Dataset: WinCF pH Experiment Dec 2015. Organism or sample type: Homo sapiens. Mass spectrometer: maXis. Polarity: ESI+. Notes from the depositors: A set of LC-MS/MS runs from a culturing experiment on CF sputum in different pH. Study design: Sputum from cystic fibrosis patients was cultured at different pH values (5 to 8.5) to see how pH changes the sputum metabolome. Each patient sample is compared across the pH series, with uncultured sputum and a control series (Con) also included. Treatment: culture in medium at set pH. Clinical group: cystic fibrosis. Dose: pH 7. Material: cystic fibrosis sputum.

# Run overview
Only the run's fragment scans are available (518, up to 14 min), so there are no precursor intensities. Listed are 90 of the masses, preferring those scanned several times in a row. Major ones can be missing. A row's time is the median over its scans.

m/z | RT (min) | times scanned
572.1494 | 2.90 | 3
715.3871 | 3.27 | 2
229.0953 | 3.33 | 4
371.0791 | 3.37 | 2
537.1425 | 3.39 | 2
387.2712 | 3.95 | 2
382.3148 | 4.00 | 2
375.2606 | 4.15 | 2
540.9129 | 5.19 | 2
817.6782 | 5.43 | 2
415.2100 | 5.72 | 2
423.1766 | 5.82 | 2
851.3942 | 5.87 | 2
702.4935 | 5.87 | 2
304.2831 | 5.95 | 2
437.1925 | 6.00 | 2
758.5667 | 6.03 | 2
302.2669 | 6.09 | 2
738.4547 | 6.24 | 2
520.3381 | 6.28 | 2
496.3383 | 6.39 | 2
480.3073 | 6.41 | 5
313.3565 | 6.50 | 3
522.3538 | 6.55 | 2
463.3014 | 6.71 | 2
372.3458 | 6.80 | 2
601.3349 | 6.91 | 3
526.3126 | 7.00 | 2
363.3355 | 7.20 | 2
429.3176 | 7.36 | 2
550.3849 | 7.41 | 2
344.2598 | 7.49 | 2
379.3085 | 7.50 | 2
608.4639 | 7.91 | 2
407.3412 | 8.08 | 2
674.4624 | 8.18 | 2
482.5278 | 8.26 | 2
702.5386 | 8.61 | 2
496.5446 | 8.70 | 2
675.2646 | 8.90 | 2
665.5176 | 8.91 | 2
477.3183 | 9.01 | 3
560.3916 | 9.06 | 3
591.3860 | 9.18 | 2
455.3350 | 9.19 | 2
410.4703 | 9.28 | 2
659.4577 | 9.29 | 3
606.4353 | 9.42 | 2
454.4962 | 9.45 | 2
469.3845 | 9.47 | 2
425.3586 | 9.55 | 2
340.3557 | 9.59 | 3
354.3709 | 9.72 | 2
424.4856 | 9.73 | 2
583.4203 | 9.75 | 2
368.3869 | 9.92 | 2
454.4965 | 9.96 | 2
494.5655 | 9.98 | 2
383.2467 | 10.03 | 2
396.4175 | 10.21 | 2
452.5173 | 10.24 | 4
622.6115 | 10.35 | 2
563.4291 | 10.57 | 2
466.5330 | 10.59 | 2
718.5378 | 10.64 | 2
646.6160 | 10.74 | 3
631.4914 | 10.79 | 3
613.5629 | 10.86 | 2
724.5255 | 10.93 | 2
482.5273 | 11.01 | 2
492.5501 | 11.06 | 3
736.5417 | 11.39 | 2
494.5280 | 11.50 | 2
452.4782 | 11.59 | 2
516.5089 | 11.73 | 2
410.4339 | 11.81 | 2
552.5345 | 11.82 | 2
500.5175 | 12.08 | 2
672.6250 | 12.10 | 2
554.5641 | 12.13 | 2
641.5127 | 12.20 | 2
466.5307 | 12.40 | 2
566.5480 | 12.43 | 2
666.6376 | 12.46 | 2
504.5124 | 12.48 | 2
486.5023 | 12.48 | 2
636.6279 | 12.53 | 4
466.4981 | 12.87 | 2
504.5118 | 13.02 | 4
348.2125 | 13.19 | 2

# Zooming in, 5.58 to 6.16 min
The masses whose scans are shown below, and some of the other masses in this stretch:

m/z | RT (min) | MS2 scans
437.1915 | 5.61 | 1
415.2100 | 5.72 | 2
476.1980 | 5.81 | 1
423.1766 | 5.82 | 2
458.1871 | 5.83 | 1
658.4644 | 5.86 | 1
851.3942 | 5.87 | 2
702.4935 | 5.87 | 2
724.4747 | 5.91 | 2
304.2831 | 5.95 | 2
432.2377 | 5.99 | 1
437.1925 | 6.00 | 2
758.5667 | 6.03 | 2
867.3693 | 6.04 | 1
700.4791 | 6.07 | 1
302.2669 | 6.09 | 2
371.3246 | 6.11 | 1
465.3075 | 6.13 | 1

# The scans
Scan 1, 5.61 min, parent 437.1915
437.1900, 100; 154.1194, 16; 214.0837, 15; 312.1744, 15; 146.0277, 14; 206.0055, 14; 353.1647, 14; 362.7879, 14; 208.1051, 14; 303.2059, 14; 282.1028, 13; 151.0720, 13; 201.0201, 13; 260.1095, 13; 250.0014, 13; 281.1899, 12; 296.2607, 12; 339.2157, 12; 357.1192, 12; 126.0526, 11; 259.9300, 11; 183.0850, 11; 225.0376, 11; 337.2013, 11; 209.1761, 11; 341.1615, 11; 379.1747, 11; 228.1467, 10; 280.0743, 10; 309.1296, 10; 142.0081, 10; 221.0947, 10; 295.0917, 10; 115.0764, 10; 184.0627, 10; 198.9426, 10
Ion formula probably C24H30NaO6+. Another ion of the same compound would help confirm this.

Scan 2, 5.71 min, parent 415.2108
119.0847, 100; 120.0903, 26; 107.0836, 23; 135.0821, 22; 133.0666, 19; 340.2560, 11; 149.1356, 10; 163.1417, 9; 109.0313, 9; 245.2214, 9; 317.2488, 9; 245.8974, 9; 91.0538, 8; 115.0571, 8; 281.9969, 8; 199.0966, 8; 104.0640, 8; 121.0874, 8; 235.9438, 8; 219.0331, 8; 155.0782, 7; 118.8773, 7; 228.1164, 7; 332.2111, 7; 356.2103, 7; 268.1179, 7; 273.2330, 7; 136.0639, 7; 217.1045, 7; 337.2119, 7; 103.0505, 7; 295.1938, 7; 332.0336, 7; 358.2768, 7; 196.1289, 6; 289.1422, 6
Ion formula probably C24H31O6+. Some main peaks are unassigned, so the spectrum may be mixed.

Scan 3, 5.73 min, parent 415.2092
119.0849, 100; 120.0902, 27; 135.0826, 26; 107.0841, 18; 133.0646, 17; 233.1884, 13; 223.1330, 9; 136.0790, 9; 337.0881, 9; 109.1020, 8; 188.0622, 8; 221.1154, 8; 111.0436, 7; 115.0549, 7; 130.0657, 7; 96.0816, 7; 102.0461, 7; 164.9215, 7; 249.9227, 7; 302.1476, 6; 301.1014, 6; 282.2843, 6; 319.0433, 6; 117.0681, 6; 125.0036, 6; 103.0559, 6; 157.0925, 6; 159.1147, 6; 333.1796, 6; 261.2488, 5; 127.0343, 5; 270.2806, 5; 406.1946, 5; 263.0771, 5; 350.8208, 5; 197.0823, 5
Ion formula C24H31O6+; adduct and structure open. This scan alone may not settle the call. Confidence 0.95.
Peaks: m/z 107.0841 C8H11+; m/z 111.0436 C6H7O2+; m/z 115.0549 C9H7+; m/z 119.0849 C9H11+; m/z 133.0646 C9H9O+; m/z 221.1154 C13H17O3+ (C11H14O3 lost); m/z 223.1330 C13H19O3+ (C11H12O3 lost); m/z 233.1884 C16H25O+ (C8H6O5 lost)

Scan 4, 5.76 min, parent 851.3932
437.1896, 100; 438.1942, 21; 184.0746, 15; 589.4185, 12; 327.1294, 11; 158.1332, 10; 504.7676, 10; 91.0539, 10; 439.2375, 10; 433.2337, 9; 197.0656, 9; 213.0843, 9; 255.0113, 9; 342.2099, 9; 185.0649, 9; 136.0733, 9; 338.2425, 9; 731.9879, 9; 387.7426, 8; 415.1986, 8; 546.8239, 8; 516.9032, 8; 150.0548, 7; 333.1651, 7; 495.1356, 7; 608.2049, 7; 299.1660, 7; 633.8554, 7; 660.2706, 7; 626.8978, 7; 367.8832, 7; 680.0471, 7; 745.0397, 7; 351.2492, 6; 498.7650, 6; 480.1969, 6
Ion formula probably C48H60NaO12+. This scan alone may not settle the call. Confidence 0.76.
Peaks: m/z 91.0539 C7H7+; m/z 185.0649 C5H13O7+; m/z 197.0656 C6H13O7+; m/z 327.1294 C12H23O10+; m/z 333.1651 C17H26NaO5+; m/z 415.1986 C29H28NaO+

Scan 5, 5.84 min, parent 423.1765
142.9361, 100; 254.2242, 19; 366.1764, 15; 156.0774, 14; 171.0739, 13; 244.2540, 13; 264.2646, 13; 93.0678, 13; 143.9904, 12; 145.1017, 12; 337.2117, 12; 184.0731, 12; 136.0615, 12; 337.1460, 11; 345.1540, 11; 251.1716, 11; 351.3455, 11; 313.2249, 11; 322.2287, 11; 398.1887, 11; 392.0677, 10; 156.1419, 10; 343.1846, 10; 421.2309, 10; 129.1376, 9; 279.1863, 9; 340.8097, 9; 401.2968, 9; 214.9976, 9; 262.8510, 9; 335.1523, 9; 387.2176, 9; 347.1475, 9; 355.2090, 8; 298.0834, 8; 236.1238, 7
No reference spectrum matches. No confident formula. Fragments with one fitting formula: 145.1017 C11H13+, 129.1376 C7H17N2+.

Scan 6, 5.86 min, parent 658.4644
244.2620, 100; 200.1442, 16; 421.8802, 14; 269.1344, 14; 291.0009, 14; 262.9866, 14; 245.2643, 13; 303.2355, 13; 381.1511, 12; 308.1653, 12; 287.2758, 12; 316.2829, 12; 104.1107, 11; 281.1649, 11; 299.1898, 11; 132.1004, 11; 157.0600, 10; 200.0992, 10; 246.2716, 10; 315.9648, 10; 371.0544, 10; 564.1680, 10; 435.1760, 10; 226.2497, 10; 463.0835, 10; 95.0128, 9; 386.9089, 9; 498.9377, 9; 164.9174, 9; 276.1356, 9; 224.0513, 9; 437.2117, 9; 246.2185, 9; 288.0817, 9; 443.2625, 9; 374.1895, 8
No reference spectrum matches. No confident formula. Fragments with one fitting formula: 157.0600 C6H9N2O3+, 95.0128 C5H3O2+.

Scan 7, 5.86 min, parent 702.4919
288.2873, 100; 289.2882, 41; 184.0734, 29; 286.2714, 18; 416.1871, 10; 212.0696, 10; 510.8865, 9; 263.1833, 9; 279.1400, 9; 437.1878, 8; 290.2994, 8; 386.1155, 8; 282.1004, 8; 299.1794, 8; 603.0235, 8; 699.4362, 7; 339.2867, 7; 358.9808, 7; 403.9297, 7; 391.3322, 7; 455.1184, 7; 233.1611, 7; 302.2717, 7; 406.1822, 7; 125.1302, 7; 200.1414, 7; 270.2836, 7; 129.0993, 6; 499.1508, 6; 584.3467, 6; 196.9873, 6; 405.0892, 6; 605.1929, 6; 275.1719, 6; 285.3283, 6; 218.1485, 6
Ion formula probably C41H68NO8+. This scan alone may not settle the call. Confidence 0.65.
Peaks: m/z 200.1414 C14H18N+; m/z 212.0696 C13H10NO2+; m/z 263.1833 C13H27O5+; m/z 286.2714 C17H36NO2+; m/z 288.2873 C17H38NO2+; m/z 299.1794 C23H23+; m/z 339.2867 C21H39O3+; m/z 391.3322 C29H43+; m/z 406.1822 C21H28NO7+

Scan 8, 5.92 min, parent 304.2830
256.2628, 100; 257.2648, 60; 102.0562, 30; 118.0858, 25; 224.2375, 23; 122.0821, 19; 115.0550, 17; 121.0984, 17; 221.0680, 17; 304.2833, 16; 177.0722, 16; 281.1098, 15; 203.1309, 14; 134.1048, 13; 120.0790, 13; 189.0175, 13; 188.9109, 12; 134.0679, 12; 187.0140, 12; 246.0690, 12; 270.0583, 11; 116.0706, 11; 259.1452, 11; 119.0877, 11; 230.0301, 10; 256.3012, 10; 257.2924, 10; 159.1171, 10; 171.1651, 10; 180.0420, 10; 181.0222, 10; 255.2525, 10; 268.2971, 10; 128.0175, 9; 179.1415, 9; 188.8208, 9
Ion formula C17H38NO3+; adduct and structure open. Some main peaks are unassigned, so the spectrum may be mixed.

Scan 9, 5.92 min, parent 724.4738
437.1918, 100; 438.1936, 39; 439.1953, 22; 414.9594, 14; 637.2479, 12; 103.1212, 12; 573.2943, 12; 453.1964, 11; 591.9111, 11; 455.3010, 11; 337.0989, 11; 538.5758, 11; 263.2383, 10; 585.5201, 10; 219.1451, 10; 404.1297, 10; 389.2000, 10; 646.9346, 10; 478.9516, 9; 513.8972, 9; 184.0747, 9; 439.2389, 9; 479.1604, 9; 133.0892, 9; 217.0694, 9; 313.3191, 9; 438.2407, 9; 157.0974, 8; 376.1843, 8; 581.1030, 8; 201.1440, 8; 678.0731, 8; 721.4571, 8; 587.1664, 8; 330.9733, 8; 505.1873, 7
Ion formula probably C41H67NNaO8+. Another ion of the same compound would help confirm this.

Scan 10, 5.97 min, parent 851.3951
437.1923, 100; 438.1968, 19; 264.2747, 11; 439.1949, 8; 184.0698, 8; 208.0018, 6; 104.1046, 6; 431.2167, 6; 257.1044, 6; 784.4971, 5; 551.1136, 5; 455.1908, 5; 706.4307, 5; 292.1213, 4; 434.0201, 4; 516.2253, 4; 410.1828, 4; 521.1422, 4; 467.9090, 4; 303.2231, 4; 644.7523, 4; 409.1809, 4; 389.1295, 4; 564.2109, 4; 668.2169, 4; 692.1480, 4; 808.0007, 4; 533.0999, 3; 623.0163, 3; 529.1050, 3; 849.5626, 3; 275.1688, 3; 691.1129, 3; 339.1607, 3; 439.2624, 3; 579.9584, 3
Ion formula probably C48H60NaO12+. This scan alone may not settle the call. Confidence 0.68.
Peaks: m/z 431.2167 C26H32NaO4+; m/z 455.1908 C22H31O10+

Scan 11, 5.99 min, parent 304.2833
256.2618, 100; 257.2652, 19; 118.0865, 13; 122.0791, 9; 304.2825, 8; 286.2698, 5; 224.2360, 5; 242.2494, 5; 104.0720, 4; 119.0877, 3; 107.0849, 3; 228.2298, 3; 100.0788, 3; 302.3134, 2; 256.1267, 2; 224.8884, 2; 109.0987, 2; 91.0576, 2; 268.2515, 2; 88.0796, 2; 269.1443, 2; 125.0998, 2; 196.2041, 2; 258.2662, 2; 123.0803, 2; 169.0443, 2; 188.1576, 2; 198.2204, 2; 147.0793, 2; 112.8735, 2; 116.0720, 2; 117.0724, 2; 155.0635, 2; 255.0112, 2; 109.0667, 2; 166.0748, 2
Ion formula C17H38NO3+; adduct and structure open. This scan alone may not settle the call. Confidence 0.93.
Peaks: m/z 118.0865 C5H12NO2+ (C12H26O lost); m/z 224.2360 C15H30N+; m/z 256.2618 C16H34NO+ (CH4O2 lost); m/z 304.2825 precursor

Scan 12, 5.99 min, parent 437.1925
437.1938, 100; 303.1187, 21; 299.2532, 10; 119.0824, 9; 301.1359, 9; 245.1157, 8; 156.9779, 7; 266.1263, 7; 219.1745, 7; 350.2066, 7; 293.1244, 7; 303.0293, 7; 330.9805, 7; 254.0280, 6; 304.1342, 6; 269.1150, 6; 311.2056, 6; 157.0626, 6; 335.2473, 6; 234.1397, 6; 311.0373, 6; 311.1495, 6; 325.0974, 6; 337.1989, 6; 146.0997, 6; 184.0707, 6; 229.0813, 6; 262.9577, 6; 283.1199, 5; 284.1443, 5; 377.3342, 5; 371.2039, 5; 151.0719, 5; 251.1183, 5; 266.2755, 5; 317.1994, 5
Ion formula probably C24H30NaO6+. Another ion of the same compound would help confirm this.

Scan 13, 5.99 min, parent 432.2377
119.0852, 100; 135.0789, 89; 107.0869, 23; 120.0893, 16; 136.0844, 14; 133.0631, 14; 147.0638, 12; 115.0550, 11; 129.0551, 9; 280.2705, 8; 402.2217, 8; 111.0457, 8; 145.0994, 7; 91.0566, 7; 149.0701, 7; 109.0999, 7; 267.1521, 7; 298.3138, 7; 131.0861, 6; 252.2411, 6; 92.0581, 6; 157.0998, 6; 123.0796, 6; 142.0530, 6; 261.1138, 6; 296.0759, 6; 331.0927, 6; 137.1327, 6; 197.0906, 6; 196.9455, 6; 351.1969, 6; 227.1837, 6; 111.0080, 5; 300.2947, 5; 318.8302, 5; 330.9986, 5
Ion formula probably C24H34NO6+. Confidence 0.76.
Peaks: m/z 109.0999 C8H13+; m/z 111.0080 C5H3O3+; m/z 119.0852 C9H11+; m/z 123.0796 C8H11O+; m/z 129.0551 C6H9O3+; m/z 131.0861 C10H11+; m/z 135.0789 C9H11O+; m/z 137.1327 C10H17+; m/z 147.0638 C6H11O4+; m/z 157.0998 C12H13+

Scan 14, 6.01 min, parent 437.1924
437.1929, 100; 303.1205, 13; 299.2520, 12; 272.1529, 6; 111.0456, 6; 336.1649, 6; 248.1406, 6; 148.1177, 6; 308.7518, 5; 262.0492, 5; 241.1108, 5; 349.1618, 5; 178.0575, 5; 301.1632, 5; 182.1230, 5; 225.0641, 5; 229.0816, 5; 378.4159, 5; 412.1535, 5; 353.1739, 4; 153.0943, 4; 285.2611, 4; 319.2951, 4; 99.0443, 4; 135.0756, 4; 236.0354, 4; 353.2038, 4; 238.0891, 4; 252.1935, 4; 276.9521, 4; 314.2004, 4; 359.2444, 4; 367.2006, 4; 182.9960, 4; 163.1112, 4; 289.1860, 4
Ion formula probably C24H30NaO6+. Another ion of the same compound would help confirm this.

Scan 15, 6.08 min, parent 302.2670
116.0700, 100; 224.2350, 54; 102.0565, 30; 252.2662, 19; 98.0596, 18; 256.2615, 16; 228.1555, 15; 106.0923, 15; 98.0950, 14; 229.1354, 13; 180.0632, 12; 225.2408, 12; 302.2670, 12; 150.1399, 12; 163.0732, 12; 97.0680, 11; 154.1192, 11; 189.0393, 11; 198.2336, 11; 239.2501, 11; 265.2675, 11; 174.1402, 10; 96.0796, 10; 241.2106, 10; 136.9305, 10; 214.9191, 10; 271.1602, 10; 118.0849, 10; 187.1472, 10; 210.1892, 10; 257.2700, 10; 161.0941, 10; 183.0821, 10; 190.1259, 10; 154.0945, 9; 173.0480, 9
Ion formula probably C17H36NO3+. Confidence 0.85.
Peaks: m/z 96.0796 C6H10N+; m/z 98.0596 C5H8NO+; m/z 98.0950 C6H12N+; m/z 116.0700 C5H10NO2+ (C12H26O lost); m/z 118.0849 C5H12NO2+ (C12H24O lost); m/z 224.2350 C15H30N+ (C2H6O3 lost); m/z 256.2615 C16H34NO+ (CH2O2 lost); m/z 302.2670 precursor

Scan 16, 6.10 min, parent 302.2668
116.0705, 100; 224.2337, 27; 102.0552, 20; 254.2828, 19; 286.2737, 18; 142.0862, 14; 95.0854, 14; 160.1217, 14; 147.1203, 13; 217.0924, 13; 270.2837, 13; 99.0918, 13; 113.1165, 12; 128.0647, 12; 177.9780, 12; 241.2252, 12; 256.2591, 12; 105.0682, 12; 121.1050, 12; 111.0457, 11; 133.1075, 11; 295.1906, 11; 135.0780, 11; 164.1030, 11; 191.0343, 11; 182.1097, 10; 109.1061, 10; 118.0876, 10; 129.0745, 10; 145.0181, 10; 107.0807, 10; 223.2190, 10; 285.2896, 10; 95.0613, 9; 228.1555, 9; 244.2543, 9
Ion formula probably C17H36NO3+.

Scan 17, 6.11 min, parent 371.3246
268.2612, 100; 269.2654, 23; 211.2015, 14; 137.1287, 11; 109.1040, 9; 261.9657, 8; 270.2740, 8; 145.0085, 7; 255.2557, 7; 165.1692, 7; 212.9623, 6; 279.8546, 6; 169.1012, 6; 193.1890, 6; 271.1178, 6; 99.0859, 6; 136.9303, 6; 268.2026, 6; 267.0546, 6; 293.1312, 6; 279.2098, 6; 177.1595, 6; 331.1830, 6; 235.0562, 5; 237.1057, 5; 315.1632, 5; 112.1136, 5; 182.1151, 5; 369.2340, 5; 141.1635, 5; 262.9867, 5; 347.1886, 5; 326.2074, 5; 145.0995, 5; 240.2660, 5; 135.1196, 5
Ion formula C21H43N2O3+; adduct and structure open. Confidence 0.97.
Peaks: m/z 141.1635 C10H21+; m/z 145.0995 C11H13+; m/z 169.1012 C13H13+; m/z 177.1595 C8H21N2O2+ (C13H22O lost); m/z 240.2660 C16H34N+ (C5H9NO3 lost); m/z 268.2612 C17H34NO+ (C4H9NO2 lost)

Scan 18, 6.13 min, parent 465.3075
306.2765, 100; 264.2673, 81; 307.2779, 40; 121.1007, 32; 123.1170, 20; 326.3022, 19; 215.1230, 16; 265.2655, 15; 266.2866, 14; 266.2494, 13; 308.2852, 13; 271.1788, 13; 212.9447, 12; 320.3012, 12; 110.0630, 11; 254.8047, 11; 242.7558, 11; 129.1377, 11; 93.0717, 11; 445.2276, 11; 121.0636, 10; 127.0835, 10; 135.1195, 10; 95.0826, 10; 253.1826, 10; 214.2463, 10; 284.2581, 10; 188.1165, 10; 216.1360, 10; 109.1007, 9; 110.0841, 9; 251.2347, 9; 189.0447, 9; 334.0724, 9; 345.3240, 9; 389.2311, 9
Tentatively the lipid PE-Cer 20:1;O2 (C22H45N2O6P, [M+H]+). Confidence 0.57.
Peaks: m/z 109.1007 C8H13+; m/z 121.0636 C8H9O+; m/z 121.1007 C9H13+; m/z 123.1170 C9H15+; m/z 129.1377 C7H17N2+; m/z 216.1360 C14H18NO+; m/z 251.2347 C17H31O+; m/z 264.2673 C18H34N+; m/z 271.1788 C10H28N2O4P+ (C12H18O2 lost); m/z 284.2581 C17H34NO2+ (C5H12NO4P lost); m/z 306.2765 C20H36NO+; m/z 326.3022 C20H40NO2+ (C2H6NO4P lost)

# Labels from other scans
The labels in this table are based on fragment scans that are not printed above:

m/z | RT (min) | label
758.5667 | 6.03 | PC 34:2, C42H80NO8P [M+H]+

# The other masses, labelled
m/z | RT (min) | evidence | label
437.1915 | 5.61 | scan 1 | tentatively C24H30NaO6+
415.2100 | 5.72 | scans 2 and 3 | tentatively C24H31O6+ (the spectrum may be mixed)
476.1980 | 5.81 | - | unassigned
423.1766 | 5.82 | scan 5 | unassigned
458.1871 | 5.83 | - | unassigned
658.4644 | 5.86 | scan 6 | unassigned
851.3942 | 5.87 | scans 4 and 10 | tentatively C48H60NaO12+
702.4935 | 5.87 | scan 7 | tentatively C41H68NO8+
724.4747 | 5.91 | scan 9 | tentatively C41H67NNaO8+
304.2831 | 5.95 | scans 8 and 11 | probably C17H38NO3+ (the spectrum may be mixed)
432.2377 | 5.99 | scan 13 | tentatively C24H34NO6+
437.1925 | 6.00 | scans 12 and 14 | tentatively C24H30NaO6+
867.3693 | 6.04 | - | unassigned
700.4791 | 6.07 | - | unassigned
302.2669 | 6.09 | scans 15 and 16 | tentatively C17H36NO3+
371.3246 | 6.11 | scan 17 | C21H43N2O3+
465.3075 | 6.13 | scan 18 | tentatively PE-Cer 20:1;O2, C22H45N2O6P [M+H]+